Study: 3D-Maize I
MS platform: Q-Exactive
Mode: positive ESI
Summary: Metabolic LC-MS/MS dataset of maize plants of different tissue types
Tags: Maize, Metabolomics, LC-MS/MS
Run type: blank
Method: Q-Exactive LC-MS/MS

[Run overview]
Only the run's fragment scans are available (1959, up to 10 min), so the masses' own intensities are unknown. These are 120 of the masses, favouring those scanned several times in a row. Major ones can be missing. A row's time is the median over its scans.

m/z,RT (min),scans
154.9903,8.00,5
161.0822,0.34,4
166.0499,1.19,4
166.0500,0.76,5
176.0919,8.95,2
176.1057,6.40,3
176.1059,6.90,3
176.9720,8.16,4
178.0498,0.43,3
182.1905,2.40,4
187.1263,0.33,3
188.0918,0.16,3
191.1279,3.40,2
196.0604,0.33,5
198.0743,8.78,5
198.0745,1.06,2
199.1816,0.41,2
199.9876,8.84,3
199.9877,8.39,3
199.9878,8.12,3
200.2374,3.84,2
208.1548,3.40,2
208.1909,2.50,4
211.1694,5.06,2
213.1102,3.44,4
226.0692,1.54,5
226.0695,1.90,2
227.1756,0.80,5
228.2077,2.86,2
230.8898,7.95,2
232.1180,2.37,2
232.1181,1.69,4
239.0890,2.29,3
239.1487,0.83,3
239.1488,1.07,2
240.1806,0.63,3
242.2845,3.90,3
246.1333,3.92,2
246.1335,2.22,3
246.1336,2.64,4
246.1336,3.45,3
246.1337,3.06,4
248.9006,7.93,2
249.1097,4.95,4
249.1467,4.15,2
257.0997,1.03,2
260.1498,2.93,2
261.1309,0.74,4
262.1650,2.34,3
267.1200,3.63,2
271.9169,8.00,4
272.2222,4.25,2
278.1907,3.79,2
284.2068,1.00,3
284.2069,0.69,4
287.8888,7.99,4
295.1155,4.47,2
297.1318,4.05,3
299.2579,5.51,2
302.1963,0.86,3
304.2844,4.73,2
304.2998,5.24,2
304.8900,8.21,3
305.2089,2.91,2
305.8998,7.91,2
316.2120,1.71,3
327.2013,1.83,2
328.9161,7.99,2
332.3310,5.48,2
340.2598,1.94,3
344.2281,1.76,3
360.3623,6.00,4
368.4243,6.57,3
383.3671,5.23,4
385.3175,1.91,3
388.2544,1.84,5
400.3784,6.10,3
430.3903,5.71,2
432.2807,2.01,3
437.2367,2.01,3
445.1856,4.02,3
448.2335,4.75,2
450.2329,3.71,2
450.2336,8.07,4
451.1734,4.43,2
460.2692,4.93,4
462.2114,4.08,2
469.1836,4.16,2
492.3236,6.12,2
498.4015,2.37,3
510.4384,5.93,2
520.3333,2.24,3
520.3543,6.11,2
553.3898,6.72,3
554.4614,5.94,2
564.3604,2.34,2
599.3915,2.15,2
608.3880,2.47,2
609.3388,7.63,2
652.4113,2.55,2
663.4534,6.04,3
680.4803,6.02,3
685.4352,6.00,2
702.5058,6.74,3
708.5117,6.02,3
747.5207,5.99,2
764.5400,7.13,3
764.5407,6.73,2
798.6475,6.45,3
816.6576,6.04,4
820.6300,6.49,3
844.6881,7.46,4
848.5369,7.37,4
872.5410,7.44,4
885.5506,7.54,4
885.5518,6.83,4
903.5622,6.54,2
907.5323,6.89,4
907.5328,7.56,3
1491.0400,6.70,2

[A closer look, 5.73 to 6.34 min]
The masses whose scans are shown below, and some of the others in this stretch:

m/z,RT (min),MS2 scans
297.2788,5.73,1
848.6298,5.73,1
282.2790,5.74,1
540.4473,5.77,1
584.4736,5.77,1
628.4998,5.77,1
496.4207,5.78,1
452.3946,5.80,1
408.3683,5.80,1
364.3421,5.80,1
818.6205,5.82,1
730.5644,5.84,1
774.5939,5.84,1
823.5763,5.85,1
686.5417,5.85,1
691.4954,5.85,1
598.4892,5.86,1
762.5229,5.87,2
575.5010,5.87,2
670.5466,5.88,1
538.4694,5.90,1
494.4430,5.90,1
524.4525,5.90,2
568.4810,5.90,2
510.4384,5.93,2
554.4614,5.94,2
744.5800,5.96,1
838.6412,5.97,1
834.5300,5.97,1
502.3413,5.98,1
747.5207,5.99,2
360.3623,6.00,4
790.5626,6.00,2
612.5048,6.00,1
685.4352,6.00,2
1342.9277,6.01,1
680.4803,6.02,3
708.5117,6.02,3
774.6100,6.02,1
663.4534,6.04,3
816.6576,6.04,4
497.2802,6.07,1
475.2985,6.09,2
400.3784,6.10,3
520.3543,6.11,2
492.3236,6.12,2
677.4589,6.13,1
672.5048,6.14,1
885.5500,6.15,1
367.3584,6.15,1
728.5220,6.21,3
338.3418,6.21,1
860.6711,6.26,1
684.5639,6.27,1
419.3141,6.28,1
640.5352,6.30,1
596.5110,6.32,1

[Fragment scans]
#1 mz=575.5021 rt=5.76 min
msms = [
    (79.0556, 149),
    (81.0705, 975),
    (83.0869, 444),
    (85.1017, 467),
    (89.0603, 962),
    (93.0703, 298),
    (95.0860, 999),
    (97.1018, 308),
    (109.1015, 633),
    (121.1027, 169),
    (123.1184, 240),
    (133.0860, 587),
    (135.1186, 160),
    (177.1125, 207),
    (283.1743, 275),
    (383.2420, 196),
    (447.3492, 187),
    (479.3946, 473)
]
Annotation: Ion formula probably C37H67O4+. The call may need more than this one scan. (p = 0.52).
Peak formulas, by exact mass:
- 447.3492 = C28H47O4+
- 135.1186 = C10H15+
- 123.1184 = C9H15+
- 121.1027 = C9H13+
- 109.1015 = C8H13+
- 97.1018 = C7H13+
- 95.0860 = C7H11+
- 93.0703 = C7H9+
- 85.1017 = C6H13+
- 83.0869 = C6H11+
- 81.0705 = C6H9+
- 79.0556 = C6H7+

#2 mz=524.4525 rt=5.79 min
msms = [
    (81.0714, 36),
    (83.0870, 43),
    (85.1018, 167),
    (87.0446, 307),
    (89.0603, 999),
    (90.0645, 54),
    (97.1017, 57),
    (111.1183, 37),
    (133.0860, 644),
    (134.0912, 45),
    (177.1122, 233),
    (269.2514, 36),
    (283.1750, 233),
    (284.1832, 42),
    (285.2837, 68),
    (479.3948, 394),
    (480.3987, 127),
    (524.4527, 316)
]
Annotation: Tentatively CCCCCCCCCCCCCCCCOCCOCCOCCOCCOCCOCCO or a related isomer (C28H58O7, [M+NH4]+). (p = 0.50).
Peak formulas, by exact mass:
- 524.4527 = C28H62NO7+ precursor
- 479.3948 = C26H55O7+ (C2H7N lost)
- 283.1750 = C12H27O7+
- 97.1017 = C7H13+
- 87.0446 = C4H7O2+
- 85.1018 = C6H13+
- 83.0870 = C6H11+

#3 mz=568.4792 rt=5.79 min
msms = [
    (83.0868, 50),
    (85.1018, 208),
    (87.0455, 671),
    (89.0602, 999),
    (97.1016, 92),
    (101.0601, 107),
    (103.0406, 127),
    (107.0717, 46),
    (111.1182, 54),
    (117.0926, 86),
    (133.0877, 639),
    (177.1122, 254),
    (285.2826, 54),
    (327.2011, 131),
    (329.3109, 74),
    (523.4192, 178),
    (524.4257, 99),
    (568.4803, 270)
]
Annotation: Tentatively CCCCCCCCCCCCCCCCOCCOCCOCCOCCOCCOCCOCCO or a related isomer (C30H62O8, [M+NH4]+). (p = 0.63). Likely class: Organooxygen compounds. A better scan would help confirm this.
Peak formulas, by exact mass:
- 568.4803 = C30H66NO8+ precursor
- 523.4192 = C28H59O8+ (C2H7N lost)
- 327.2011 = C14H31O8+
- 117.0926 = C6H13O2+
- 111.1182 = C8H15+
- 107.0717 = C4H11O3+
- 103.0406 = C4H7O3+
- 101.0601 = C5H9O2+
- 97.1016 = C7H13+
- 87.0455 = C4H7O2+
- 85.1018 = C6H13+
- 83.0868 = C6H11+

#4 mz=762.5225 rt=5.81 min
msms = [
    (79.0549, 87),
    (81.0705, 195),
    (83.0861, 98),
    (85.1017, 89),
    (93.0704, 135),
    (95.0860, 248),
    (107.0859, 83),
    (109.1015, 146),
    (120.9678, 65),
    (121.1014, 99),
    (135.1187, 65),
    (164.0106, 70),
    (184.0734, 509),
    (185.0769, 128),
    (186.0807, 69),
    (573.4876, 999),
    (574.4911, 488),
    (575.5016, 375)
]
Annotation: Small ions: 135.1187 C10H15+, 121.1014 C9H13+, 109.1015 C8H13+, 107.0859 C8H11+, 95.0860 C7H11+, 93.0704 C7H9+, 85.1017 C6H13+, 83.0861 C6H11+, 81.0705 C6H9+, 79.0549 C6H7+.

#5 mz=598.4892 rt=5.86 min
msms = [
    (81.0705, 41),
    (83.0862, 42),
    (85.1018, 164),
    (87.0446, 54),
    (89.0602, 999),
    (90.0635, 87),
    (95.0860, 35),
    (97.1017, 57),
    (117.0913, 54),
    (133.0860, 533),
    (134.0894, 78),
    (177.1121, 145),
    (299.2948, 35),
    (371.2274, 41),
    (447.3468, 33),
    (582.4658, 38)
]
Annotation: Composition C31H68NO9+; not identified further. (p = 1.00). Likely class: Organooxygen compounds.
Peak formulas, by exact mass:
- 371.2274 = C16H35O9+
- 117.0913 = C6H13O2+
- 97.1017 = C7H13+
- 87.0446 = C4H7O2+
- 85.1018 = C6H13+
- 83.0862 = C6H11+
- 81.0705 = C6H9+

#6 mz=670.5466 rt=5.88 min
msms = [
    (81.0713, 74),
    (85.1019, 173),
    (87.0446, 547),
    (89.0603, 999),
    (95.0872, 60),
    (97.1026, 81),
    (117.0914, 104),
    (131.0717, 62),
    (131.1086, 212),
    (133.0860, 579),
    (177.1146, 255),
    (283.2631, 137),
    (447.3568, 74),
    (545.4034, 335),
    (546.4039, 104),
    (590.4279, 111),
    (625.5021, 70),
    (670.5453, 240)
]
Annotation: Composition C35H76NO10+; not identified further. (p = 0.93). Likely class: Organooxygen compounds.
Peak formulas, by exact mass:
- 670.5453 = C35H76NO10+ precursor
- 283.2631 = C18H35O2+
- 131.1086 = C7H15O2+
- 131.0717 = C6H11O3+
- 117.0914 = C6H13O2+
- 97.1026 = C7H13+
- 95.0872 = C7H11+
- 87.0446 = C4H7O2+
- 85.1019 = C6H13+
- 81.0713 = C6H9+

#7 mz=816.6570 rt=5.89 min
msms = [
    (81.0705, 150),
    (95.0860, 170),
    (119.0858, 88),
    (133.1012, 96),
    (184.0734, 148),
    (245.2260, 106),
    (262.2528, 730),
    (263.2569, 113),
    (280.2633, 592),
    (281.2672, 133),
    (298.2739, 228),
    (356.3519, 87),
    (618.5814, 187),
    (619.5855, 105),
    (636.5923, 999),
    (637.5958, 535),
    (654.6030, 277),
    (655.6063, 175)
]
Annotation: C46H90NO10+; most likely C46H89NO10 as [M+H]+. No structure assigned. (p = 0.85).
Peak formulas, by exact mass:
- 655.6063 = C44H79O3+
- 654.6030 = C40H80NO5+
- 637.5958 = C44H77O2+
- 636.5923 = C40H78NO4+
- 619.5855 = C44H75O+
- 618.5814 = C40H76NO3+
- 356.3519 = C22H46NO2+
- 298.2739 = C18H36NO2+
- 280.2633 = C18H34NO+
- 262.2528 = C18H32N+
- 245.2260 = C18H29+
- 133.1012 = C10H13+
- 119.0858 = C9H11+
- 95.0860 = C7H11+
- 81.0705 = C6H9+

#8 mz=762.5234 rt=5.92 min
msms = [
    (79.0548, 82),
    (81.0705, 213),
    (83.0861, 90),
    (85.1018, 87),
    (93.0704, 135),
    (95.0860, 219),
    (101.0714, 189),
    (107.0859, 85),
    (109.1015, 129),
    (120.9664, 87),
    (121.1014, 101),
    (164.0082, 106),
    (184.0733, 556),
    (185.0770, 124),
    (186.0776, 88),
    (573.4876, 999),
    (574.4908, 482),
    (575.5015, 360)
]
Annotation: Small ions: 121.1014 C9H13+, 109.1015 C8H13+, 107.0859 C8H11+, 101.0714 C4H9N2O+, 95.0860 C7H11+, 93.0704 C7H9+, 85.1018 C6H13+, 83.0861 C6H11+, 81.0705 C6H9+, 79.0548 C6H7+.

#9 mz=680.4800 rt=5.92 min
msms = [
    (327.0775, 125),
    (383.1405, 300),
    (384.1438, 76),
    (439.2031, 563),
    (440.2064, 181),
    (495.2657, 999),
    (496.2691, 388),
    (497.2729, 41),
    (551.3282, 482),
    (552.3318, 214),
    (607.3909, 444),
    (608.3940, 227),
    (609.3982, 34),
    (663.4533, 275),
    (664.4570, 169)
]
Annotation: Composition C42H67NO4P+; not identified further. (p = 0.94). Likely class: Organic phosphoric acids and derivatives.
Peak formulas, by exact mass:
- 664.4570 = C41H63NO4P+ (CH4 lost)
- 663.4533 = C42H64O4P+ (NH3 lost)
- 608.3940 = C37H55NO4P+ (C5H12 lost)
- 607.3909 = C38H56O4P+ (C4H11N lost)
- 551.3282 = C34H48O4P+
- 495.2657 = C30H40O4P+
- 439.2031 = C26H32O4P+
- 383.1405 = C22H24O4P+
- 327.0775 = C18H16O4P+

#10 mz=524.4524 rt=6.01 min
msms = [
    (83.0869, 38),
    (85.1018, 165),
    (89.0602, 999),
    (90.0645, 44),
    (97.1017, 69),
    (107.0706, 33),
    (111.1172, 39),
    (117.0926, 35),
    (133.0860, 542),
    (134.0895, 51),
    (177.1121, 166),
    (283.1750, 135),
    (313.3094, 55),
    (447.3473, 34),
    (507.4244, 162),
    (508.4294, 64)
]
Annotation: Tentatively CCCCCCCCCCCCCCCCOCCOCCOCCOCCOCCOCCO or a related isomer (C28H58O7, [M+NH4]+). (p = 0.57). Likely class: Organooxygen compounds.
Peak formulas, by exact mass:
- 507.4244 = C28H59O7+ (NH3 lost)
- 283.1750 = C12H27O7+
- 97.1017 = C7H13+
- 85.1018 = C6H13+

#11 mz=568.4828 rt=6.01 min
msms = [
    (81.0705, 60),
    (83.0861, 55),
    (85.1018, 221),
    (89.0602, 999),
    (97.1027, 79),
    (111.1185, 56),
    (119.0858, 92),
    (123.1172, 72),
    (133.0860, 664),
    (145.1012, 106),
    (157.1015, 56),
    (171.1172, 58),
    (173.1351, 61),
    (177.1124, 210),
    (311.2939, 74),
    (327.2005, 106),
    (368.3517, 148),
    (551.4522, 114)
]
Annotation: C30H66NO8+; most likely C30H62O8 as [M+NH4]+. No structure assigned. A better scan would help confirm this. (p = 0.74).
Peak formulas, by exact mass:
- 551.4522 = C30H63O8+ (NH3 lost)
- 327.2005 = C14H31O8+
- 311.2939 = C20H39O2+
- 171.1172 = C13H15+
- 157.1015 = C12H13+
- 145.1012 = C11H13+
- 123.1172 = C9H15+
- 119.0858 = C9H11+
- 111.1185 = C8H15+
- 97.1027 = C7H13+
- 85.1018 = C6H13+
- 83.0861 = C6H11+
- 81.0705 = C6H9+
Possible structures for C30H62O8 [M+NH4]+ (probability):
- CCCCCCCCCCCCCCCCOCCOCCOCCOCCOCCOCCOCCO: 48%
- something else: 52%

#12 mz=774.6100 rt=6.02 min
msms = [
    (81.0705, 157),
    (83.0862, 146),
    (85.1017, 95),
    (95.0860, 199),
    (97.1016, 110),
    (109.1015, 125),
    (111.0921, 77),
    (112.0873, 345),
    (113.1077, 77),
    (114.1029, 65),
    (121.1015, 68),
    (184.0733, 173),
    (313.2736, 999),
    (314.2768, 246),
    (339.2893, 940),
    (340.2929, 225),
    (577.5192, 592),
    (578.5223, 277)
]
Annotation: MGDG 16:0_18:1, C43H80O10, [M+NH4]+; monogalactosyldiacylglycerol by its class-specific fragments.
Peak formulas, by exact mass:
- 577.5192 = C37H69O4+
- 339.2893 = C21H39O3+
- 313.2736 = C19H37O3+
- 121.1015 = C9H13+
- 109.1015 = C8H13+
- 97.1016 = C7H13+
- 95.0860 = C7H11+
- 85.1017 = C6H13+
- 83.0862 = C6H11+
- 81.0705 = C6H9+

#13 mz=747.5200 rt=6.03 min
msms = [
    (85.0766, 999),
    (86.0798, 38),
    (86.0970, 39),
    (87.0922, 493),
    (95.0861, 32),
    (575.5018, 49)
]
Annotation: Small ions: 87.0922 C4H11N2+, 85.0766 C4H9N2+.

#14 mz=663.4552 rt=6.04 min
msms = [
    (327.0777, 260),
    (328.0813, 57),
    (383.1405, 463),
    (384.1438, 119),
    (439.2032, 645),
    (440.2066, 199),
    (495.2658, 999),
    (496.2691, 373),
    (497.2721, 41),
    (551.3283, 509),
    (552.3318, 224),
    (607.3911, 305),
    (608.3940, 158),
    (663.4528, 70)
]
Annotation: Tris(2,4-di-tert-butylphenyl)phosphate, C42H63O4P, [M+H]+, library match (level 2). SMILES CC(C)(C)c1ccc(OP(=O)(Oc2ccc(C(C)(C)C)cc2C(C)(C)C)Oc2ccc(C(C)(C)C)cc2C(C)(C)C)c(C(C)(C)C)c1. Compound class: Organic acids and derivatives > Organic phosphoric acids and derivatives.
Peak formulas, by exact mass:
- 663.4528 = C42H64O4P+ precursor
- 607.3911 = C38H56O4P+ (C4H8 lost)
- 551.3283 = C34H48O4P+
- 495.2658 = C30H40O4P+
- 439.2032 = C26H32O4P+
- 383.1405 = C22H24O4P+
- 327.0777 = C18H16O4P+

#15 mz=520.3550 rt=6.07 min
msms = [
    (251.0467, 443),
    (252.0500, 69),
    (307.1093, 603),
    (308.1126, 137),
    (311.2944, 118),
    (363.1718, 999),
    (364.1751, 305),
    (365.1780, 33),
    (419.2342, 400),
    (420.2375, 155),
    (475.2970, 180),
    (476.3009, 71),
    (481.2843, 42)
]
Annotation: [M+NH4]+ of C30H47O4P; best candidate, uncertain: bis(2,4-ditert-butylphenyl) ethyl phosphate, CCOP(=O)(Oc1ccc(C(C)(C)C)cc1C(C)(C)C)Oc1ccc(C(C)(C)C)cc1C(C)(C)C. (p = 0.67).
Peak formulas, by exact mass:
- 475.2970 = C28H44O4P+ (C2H7N lost)
- 419.2342 = C24H36O4P+
- 363.1718 = C20H28O4P+
- 307.1093 = C16H20O4P+
- 251.0467 = C12H12O4P+
Possible structures for C30H47O4P [M+NH4]+ (probability):
- bis(2,4-ditert-butylphenyl) ethyl phosphate, CCOP(=O)(Oc1ccc(C(C)(C)C)cc1C(C)(C)C)Oc1ccc(C(C)(C)C)cc1C(C)(C)C: 67%
- something else: 33%

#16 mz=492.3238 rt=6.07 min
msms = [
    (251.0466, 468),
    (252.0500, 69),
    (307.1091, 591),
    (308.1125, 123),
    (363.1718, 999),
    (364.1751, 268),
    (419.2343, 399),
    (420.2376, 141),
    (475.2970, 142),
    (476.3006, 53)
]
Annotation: [M+NH4]+ of C28H43O4P; best candidate, uncertain: bis(2,4-ditert-butylphenyl) hydrogen phosphate, CC(C)(C)c1ccc(OP(=O)(O)Oc2ccc(C(C)(C)C)cc2C(C)(C)C)c(C(C)(C)C)c1. (p = 0.64). Likely class: Organic phosphoric acids and derivatives.
Peak formulas, by exact mass:
- 475.2970 = C28H44O4P+ (NH3 lost)
- 419.2343 = C24H36O4P+ (C4H11N lost)
- 363.1718 = C20H28O4P+
- 307.1091 = C16H20O4P+
- 251.0466 = C12H12O4P+
Possible structures for C28H43O4P [M+NH4]+ (probability):
- bis(2,4-ditert-butylphenyl) hydrogen phosphate, CC(C)(C)c1ccc(OP(=O)(O)Oc2ccc(C(C)(C)C)cc2C(C)(C)C)c(C(C)(C)C)c1: 64%
- bis(2,6-ditert-butylphenyl) hydrogen phosphate, CC(C)(C)c1cccc(C(C)(C)C)c1OP(=O)(O)Oc1c(C(C)(C)C)cccc1C(C)(C)C: 4%
- bis(3,5-ditert-butylphenyl) hydrogen phosphate, CC(C)(C)c1cc(OP(=O)(O)Oc2cc(C(C)(C)C)cc(C(C)(C)C)c2)cc(C(C)(C)C)c1: 3%
- something else: 29%

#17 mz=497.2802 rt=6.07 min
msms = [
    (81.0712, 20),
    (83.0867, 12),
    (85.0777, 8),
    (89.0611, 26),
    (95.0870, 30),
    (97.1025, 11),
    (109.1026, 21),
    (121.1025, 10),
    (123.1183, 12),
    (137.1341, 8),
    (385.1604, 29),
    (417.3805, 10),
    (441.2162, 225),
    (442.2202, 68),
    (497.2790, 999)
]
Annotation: Elutes with scan 16, and together they fit one molecule, C28H43O4P, as [M+NH4]+ there and [M+Na]+ here. That would make the ion C28H43NaO4P+.
Peak formulas, by exact mass:
- 497.2790 = C28H43NaO4P+ precursor
- 441.2162 = C24H35NaO4P+ (C4H8 lost)
- 123.1183 = C9H15+
- 121.1025 = C9H13+
- 109.1026 = C8H13+
- 97.1025 = C7H13+
- 95.0870 = C7H11+
- 83.0867 = C6H11+
- 81.0712 = C6H9+

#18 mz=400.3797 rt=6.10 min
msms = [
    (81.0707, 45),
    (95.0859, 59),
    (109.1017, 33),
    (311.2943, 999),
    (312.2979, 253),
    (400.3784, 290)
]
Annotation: Tentatively 2-hydroxyethyl-dimethyl-(2-octadecanoyloxyethyl)azanium, CCCCCCCCCCCCCCCCCC(=O)OCC[N+](C)(C)CCO or a related isomer (C24H50NO3, [M]+). (p = 0.58).
Peak formulas, by exact mass:
- 400.3784 = C24H50NO3+ precursor
- 311.2943 = C20H39O2+ (C4H11NO lost)
- 95.0859 = C7H11+
- 81.0707 = C6H9+

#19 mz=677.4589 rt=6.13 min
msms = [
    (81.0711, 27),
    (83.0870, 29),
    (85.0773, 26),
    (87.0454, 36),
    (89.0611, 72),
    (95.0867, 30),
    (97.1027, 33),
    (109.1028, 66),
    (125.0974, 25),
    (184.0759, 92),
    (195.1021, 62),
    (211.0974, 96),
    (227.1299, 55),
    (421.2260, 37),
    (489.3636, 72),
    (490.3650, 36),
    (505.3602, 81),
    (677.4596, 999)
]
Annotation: Small ions: 109.1028 C8H13+, 97.1027 C7H13+, 95.0867 C7H11+, 89.0611 C4H9O2+, 87.0454 C4H7O2+, 85.0773 C4H9N2+, 83.0870 C6H11+, 81.0711 C6H9+.

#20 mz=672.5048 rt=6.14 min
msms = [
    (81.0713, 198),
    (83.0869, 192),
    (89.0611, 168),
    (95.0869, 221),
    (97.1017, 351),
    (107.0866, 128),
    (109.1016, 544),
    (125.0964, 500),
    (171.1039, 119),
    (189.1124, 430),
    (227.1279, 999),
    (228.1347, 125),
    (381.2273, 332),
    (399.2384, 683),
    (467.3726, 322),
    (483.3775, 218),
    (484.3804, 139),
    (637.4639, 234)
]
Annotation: Ion formula probably C37H70NO9+.
Peak formulas, by exact mass:
- 467.3726 = C28H51O5+
- 399.2384 = C21H35O7+
- 227.1279 = C12H19O4+
- 189.1124 = C9H17O4+
- 125.0964 = C8H13O+
- 109.1016 = C8H13+
- 107.0866 = C8H11+
- 97.1017 = C7H13+
- 95.0869 = C7H11+
- 83.0869 = C6H11+
- 81.0713 = C6H9+

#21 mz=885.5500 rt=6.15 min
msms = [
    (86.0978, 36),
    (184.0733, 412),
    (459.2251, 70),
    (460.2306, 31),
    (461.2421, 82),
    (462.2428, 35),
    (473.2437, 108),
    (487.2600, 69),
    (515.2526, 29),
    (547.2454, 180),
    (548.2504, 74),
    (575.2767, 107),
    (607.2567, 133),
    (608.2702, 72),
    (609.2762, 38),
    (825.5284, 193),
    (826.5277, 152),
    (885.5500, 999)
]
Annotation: Mass differences fit C2H4O2 to 825.5284. Small ions: 86.0978 C5H12N+.

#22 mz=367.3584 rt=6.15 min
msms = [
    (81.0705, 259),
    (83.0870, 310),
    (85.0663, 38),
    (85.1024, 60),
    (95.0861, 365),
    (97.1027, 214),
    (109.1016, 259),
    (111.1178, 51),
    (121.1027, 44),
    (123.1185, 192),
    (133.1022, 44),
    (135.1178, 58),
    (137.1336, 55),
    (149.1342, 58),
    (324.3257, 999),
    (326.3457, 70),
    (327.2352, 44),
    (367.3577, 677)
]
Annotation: C24H47O2+; most likely C24H46O2 as [M+H]+. No structure assigned. A better scan would help confirm this. (p = 0.79).
Peak formulas, by exact mass:
- 367.3577 = C24H47O2+ precursor
- 149.1342 = C11H17+
- 137.1336 = C10H17+
- 135.1178 = C10H15+
- 133.1022 = C10H13+
- 123.1185 = C9H15+
- 121.1027 = C9H13+
- 111.1178 = C8H15+
- 109.1016 = C8H13+
- 97.1027 = C7H13+
- 95.0861 = C7H11+
- 85.1024 = C6H13+
- 83.0870 = C6H11+
- 81.0705 = C6H9+

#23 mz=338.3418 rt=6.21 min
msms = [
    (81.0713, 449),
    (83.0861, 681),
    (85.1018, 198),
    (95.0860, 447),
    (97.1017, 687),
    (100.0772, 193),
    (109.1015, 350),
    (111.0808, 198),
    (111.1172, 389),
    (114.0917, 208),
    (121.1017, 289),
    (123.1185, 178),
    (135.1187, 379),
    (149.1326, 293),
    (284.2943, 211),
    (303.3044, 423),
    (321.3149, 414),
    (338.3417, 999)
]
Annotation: C22H44NO+; most likely C22H43NO as [M+H]+. No structure assigned. (p = 0.97). Likely class: Fatty Acyls.
Peak formulas, by exact mass:
- 338.3417 = C22H44NO+ precursor
- 321.3149 = C22H41O+ (NH3 lost)
- 303.3044 = C22H39+ (H2O + NH3 lost)
- 284.2943 = C18H38NO+ (C4H6 lost)
- 149.1326 = C11H17+
- 135.1187 = C10H15+
- 123.1185 = C9H15+
- 121.1017 = C9H13+
- 114.0917 = C6H12NO+
- 111.1172 = C8H15+
- 111.0808 = C7H11O+
- 109.1015 = C8H13+
- 100.0772 = C5H10NO+
- 97.1017 = C7H13+
- 95.0860 = C7H11+
- 85.1018 = C6H13+
- 83.0861 = C6H11+
- 81.0713 = C6H9+

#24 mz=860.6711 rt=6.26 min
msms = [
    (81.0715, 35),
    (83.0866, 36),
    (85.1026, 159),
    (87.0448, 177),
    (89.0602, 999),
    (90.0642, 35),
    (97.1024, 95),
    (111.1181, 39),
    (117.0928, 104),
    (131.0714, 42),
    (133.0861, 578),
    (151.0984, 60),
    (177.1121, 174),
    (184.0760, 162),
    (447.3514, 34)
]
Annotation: Tentatively CCCCCCCCCCCCCCCCCCOCCOCCOCCOCCOCCOCCOCCOCCOCCOCCOCCOCCOCCO or a related isomer (C44H90O14, [M+NH4]+). (p = 0.59). Likely class: Organooxygen compounds.
Peak formulas, by exact mass:
- 184.0760 = C12H10NO+
- 177.1121 = C8H17O4+
- 151.0984 = C6H15O4+
- 133.0861 = C6H13O3+
- 131.0714 = C6H11O3+
- 117.0928 = C6H13O2+
- 97.1024 = C7H13+
- 89.0602 = C4H9O2+
- 87.0448 = C4H7O2+
- 85.1026 = C6H13+

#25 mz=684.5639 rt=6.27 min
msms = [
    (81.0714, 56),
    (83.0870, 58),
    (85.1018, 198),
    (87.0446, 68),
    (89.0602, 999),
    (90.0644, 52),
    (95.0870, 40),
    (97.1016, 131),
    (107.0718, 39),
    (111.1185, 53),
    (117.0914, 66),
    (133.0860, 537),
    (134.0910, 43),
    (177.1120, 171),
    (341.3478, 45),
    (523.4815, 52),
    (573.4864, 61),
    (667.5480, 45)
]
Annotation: Tentatively CCCCCCCCCCCCCCCCCCOCCOCCOCCOCCOCCOCCOCCOCCOCCO or a related isomer (C36H74O10, [M+NH4]+). (p = 0.56). Likely class: Organooxygen compounds.
Peak formulas, by exact mass:
- 117.0914 = C6H13O2+
- 111.1185 = C8H15+
- 97.1016 = C7H13+
- 95.0870 = C7H11+
- 87.0446 = C4H7O2+
- 85.1018 = C6H13+
- 83.0870 = C6H11+
- 81.0714 = C6H9+

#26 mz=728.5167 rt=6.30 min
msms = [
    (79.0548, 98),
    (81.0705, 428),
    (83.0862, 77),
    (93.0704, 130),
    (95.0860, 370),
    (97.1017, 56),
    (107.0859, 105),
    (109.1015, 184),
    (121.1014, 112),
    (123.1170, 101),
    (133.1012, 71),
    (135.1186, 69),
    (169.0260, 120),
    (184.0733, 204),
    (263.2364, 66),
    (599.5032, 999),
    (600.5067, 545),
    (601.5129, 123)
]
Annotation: Ion formula probably C40H75NO8P+. (p = 0.79).
Peak formulas, by exact mass:
- 599.5032 = C39H67O4+
- 263.2364 = C18H31O+
- 184.0733 = C5H15NO4P+
- 169.0260 = C4H10O5P+
- 135.1186 = C10H15+
- 133.1012 = C10H13+
- 123.1170 = C9H15+
- 121.1014 = C9H13+
- 109.1015 = C8H13+
- 107.0859 = C8H11+
- 97.1017 = C7H13+
- 95.0860 = C7H11+
- 93.0704 = C7H9+
- 83.0862 = C6H11+
- 81.0705 = C6H9+
- 79.0548 = C6H7+
Possible structures for C40H71O8P [M+NH4]+ (probability):
- CCCCCC=CCC=CCCCCCCCC(=O)OCC(COP(=O)(O)OC)OC(=O)CCCCCCCC=CCC=CCCCCC: 13%
- something else: 87%

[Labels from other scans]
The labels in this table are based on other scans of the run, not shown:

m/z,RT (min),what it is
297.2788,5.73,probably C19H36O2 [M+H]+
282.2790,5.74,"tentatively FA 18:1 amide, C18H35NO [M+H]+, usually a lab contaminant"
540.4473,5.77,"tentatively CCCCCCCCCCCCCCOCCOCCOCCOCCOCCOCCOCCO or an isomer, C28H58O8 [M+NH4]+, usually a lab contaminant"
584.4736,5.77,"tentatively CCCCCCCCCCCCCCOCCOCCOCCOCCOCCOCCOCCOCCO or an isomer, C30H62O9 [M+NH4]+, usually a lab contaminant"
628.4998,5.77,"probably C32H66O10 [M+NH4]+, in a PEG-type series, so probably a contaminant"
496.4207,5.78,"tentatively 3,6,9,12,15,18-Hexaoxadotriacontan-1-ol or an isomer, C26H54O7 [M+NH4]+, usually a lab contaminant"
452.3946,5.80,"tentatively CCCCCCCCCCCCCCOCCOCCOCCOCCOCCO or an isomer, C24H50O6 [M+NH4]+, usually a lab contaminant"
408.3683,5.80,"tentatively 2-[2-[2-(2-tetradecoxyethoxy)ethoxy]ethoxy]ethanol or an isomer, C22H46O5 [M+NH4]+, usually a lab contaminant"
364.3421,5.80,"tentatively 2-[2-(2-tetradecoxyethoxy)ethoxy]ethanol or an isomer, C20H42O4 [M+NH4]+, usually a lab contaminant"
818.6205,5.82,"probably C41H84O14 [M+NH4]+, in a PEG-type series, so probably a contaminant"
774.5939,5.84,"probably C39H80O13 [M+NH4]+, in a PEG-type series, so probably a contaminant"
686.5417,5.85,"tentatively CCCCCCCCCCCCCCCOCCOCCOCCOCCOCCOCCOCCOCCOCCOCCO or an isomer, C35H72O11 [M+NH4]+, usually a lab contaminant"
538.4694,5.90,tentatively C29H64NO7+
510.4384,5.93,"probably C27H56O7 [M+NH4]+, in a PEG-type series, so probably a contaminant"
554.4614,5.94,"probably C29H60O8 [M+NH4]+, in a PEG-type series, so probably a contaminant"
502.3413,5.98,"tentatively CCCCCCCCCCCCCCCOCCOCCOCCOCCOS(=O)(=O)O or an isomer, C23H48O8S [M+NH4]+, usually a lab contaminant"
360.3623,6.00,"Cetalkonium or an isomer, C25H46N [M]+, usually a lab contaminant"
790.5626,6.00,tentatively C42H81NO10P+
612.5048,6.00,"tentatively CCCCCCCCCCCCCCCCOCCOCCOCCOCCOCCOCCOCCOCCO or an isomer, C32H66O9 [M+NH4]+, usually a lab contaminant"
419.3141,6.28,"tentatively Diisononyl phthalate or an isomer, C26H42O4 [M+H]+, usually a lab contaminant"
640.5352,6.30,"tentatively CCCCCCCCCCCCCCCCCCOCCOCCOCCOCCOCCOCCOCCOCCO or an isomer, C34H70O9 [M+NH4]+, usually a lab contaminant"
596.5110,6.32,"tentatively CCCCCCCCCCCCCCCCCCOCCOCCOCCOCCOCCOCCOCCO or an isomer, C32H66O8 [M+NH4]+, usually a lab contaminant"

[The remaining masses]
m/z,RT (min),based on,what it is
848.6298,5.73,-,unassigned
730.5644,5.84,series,"likely an ethoxylated polymer, in a series 44.026 Da apart in neutral mass"
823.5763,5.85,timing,"probably [M+Na]+ of the molecule that gives 818.6205 (C41H84O14), in a PEG-type series, so probably a contaminant"
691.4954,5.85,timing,"probably [M+Na]+ of the molecule that gives 686.5417 (C35H72O11), usually a lab contaminant"
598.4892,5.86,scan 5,"C31H68NO9+, in a PEG-type series, so probably a contaminant"
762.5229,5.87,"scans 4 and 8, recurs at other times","unassigned (perhaps background, or a peak's tail)"
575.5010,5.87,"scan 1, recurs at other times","tentatively C37H67O4+ (perhaps background, or a peak's tail)"
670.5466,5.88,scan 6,C35H76NO10+
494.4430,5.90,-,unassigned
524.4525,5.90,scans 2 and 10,"tentatively CCCCCCCCCCCCCCCCOCCOCCOCCOCCOCCOCCO or an isomer, C28H58O7 [M+NH4]+, usually a lab contaminant"
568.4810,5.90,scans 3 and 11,"tentatively CCCCCCCCCCCCCCCCOCCOCCOCCOCCOCCOCCOCCO or an isomer, C30H62O8 [M+NH4]+, usually a lab contaminant"
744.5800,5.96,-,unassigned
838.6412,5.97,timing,probably [M+Na]+ of the molecule that gives 816.6576 (C46H89NO10)
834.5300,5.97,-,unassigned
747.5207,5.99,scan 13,unassigned
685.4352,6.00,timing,"probably [M+Na]+ of the molecule that gives 663.4534 (putatively Tris(2,4-di-tert-butylphenyl)phosphate), usually a lab contaminant"
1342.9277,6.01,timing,"probably [2M+NH4]+ of the molecule that gives 663.4534 (putatively Tris(2,4-di-tert-butylphenyl)phosphate), usually a lab contaminant"
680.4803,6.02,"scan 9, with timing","probably [M+NH4]+ of the molecule that gives 663.4534 (putatively Tris(2,4-di-tert-butylphenyl)phosphate), usually a lab contaminant"
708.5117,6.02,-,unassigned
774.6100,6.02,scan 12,"MGDG 16:0_18:1, C43H80O10 [M+NH4]+"
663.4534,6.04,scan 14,"putatively Tris(2,4-di-tert-butylphenyl)phosphate, C42H63O4P [M+H]+, usually a lab contaminant"
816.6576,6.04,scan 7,probably C46H89NO10 [M+H]+
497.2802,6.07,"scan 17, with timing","probably [M+Na]+ of the molecule that gives 492.3236 (C28H43O4P), usually a lab contaminant"
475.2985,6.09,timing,"probably [M+H]+ of the molecule that gives 492.3236 (C28H43O4P), usually a lab contaminant"
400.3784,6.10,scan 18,"tentatively 2-hydroxyethyl-dimethyl-(2-octadecanoyloxyethyl)azanium or an isomer, C24H50NO3 [M]+, usually a lab contaminant"
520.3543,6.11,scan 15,"tentatively bis(2,4-ditert-butylphenyl) ethyl phosphate, C30H47O4P [M+NH4]+, usually a lab contaminant"
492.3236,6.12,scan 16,"tentatively bis(2,4-ditert-butylphenyl) hydrogen phosphate, C28H43O4P [M+NH4]+, usually a lab contaminant"
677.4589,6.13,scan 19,unassigned
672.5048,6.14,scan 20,tentatively C37H70NO9+
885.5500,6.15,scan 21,unassigned
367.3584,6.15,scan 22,probably C24H46O2 [M+H]+
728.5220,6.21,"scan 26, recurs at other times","tentatively C40H75NO8P+ (perhaps background, or a peak's tail)"
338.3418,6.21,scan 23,probably C22H43NO [M+H]+
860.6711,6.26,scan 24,"tentatively CCCCCCCCCCCCCCCCCCOCCOCCOCCOCCOCCOCCOCCOCCOCCOCCOCCOCCOCCO or an isomer, C44H90O14 [M+NH4]+, usually a lab contaminant"
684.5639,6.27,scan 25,"tentatively CCCCCCCCCCCCCCCCCCOCCOCCOCCOCCOCCOCCOCCOCCOCCO or an isomer, C36H74O10 [M+NH4]+, usually a lab contaminant"

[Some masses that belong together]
- At 5.82 min, 2 masses probably come from one molecule, C41H84O14, in a PEG-type series, so probably a contaminant: 818.6205 [M+NH4]+ and 823.5763 [M+Na]+.
- At 5.85 min, 2 masses probably come from one molecule, tentatively CCCCCCCCCCCCCCCOCCOCCOCCOCCOCCOCCOCCOCCOCCOCCO or an isomer (C35H72O11), usually a lab contaminant: 686.5417 [M+NH4]+ and 691.4954 [M+Na]+.
- At 6.04 min, 4 masses probably come from one molecule, putatively Tris(2,4-di-tert-butylphenyl)phosphate (C42H63O4P), usually a lab contaminant: 663.4534 [M+H]+, 685.4352 [M+Na]+, 680.4803 [M+NH4]+ and 1342.9277 [2M+NH4]+.
- At 6.04 min, 2 masses probably come from one molecule, C46H89NO10: 816.6576 [M+H]+ and 838.6412 [M+Na]+.
- At 6.12 min, 3 masses probably come from one molecule, tentatively bis(2,4-ditert-butylphenyl) hydrogen phosphate (C28H43O4P), usually a lab contaminant: 492.3236 [M+NH4]+, 475.2985 [M+H]+ and 497.2802 [M+Na]+.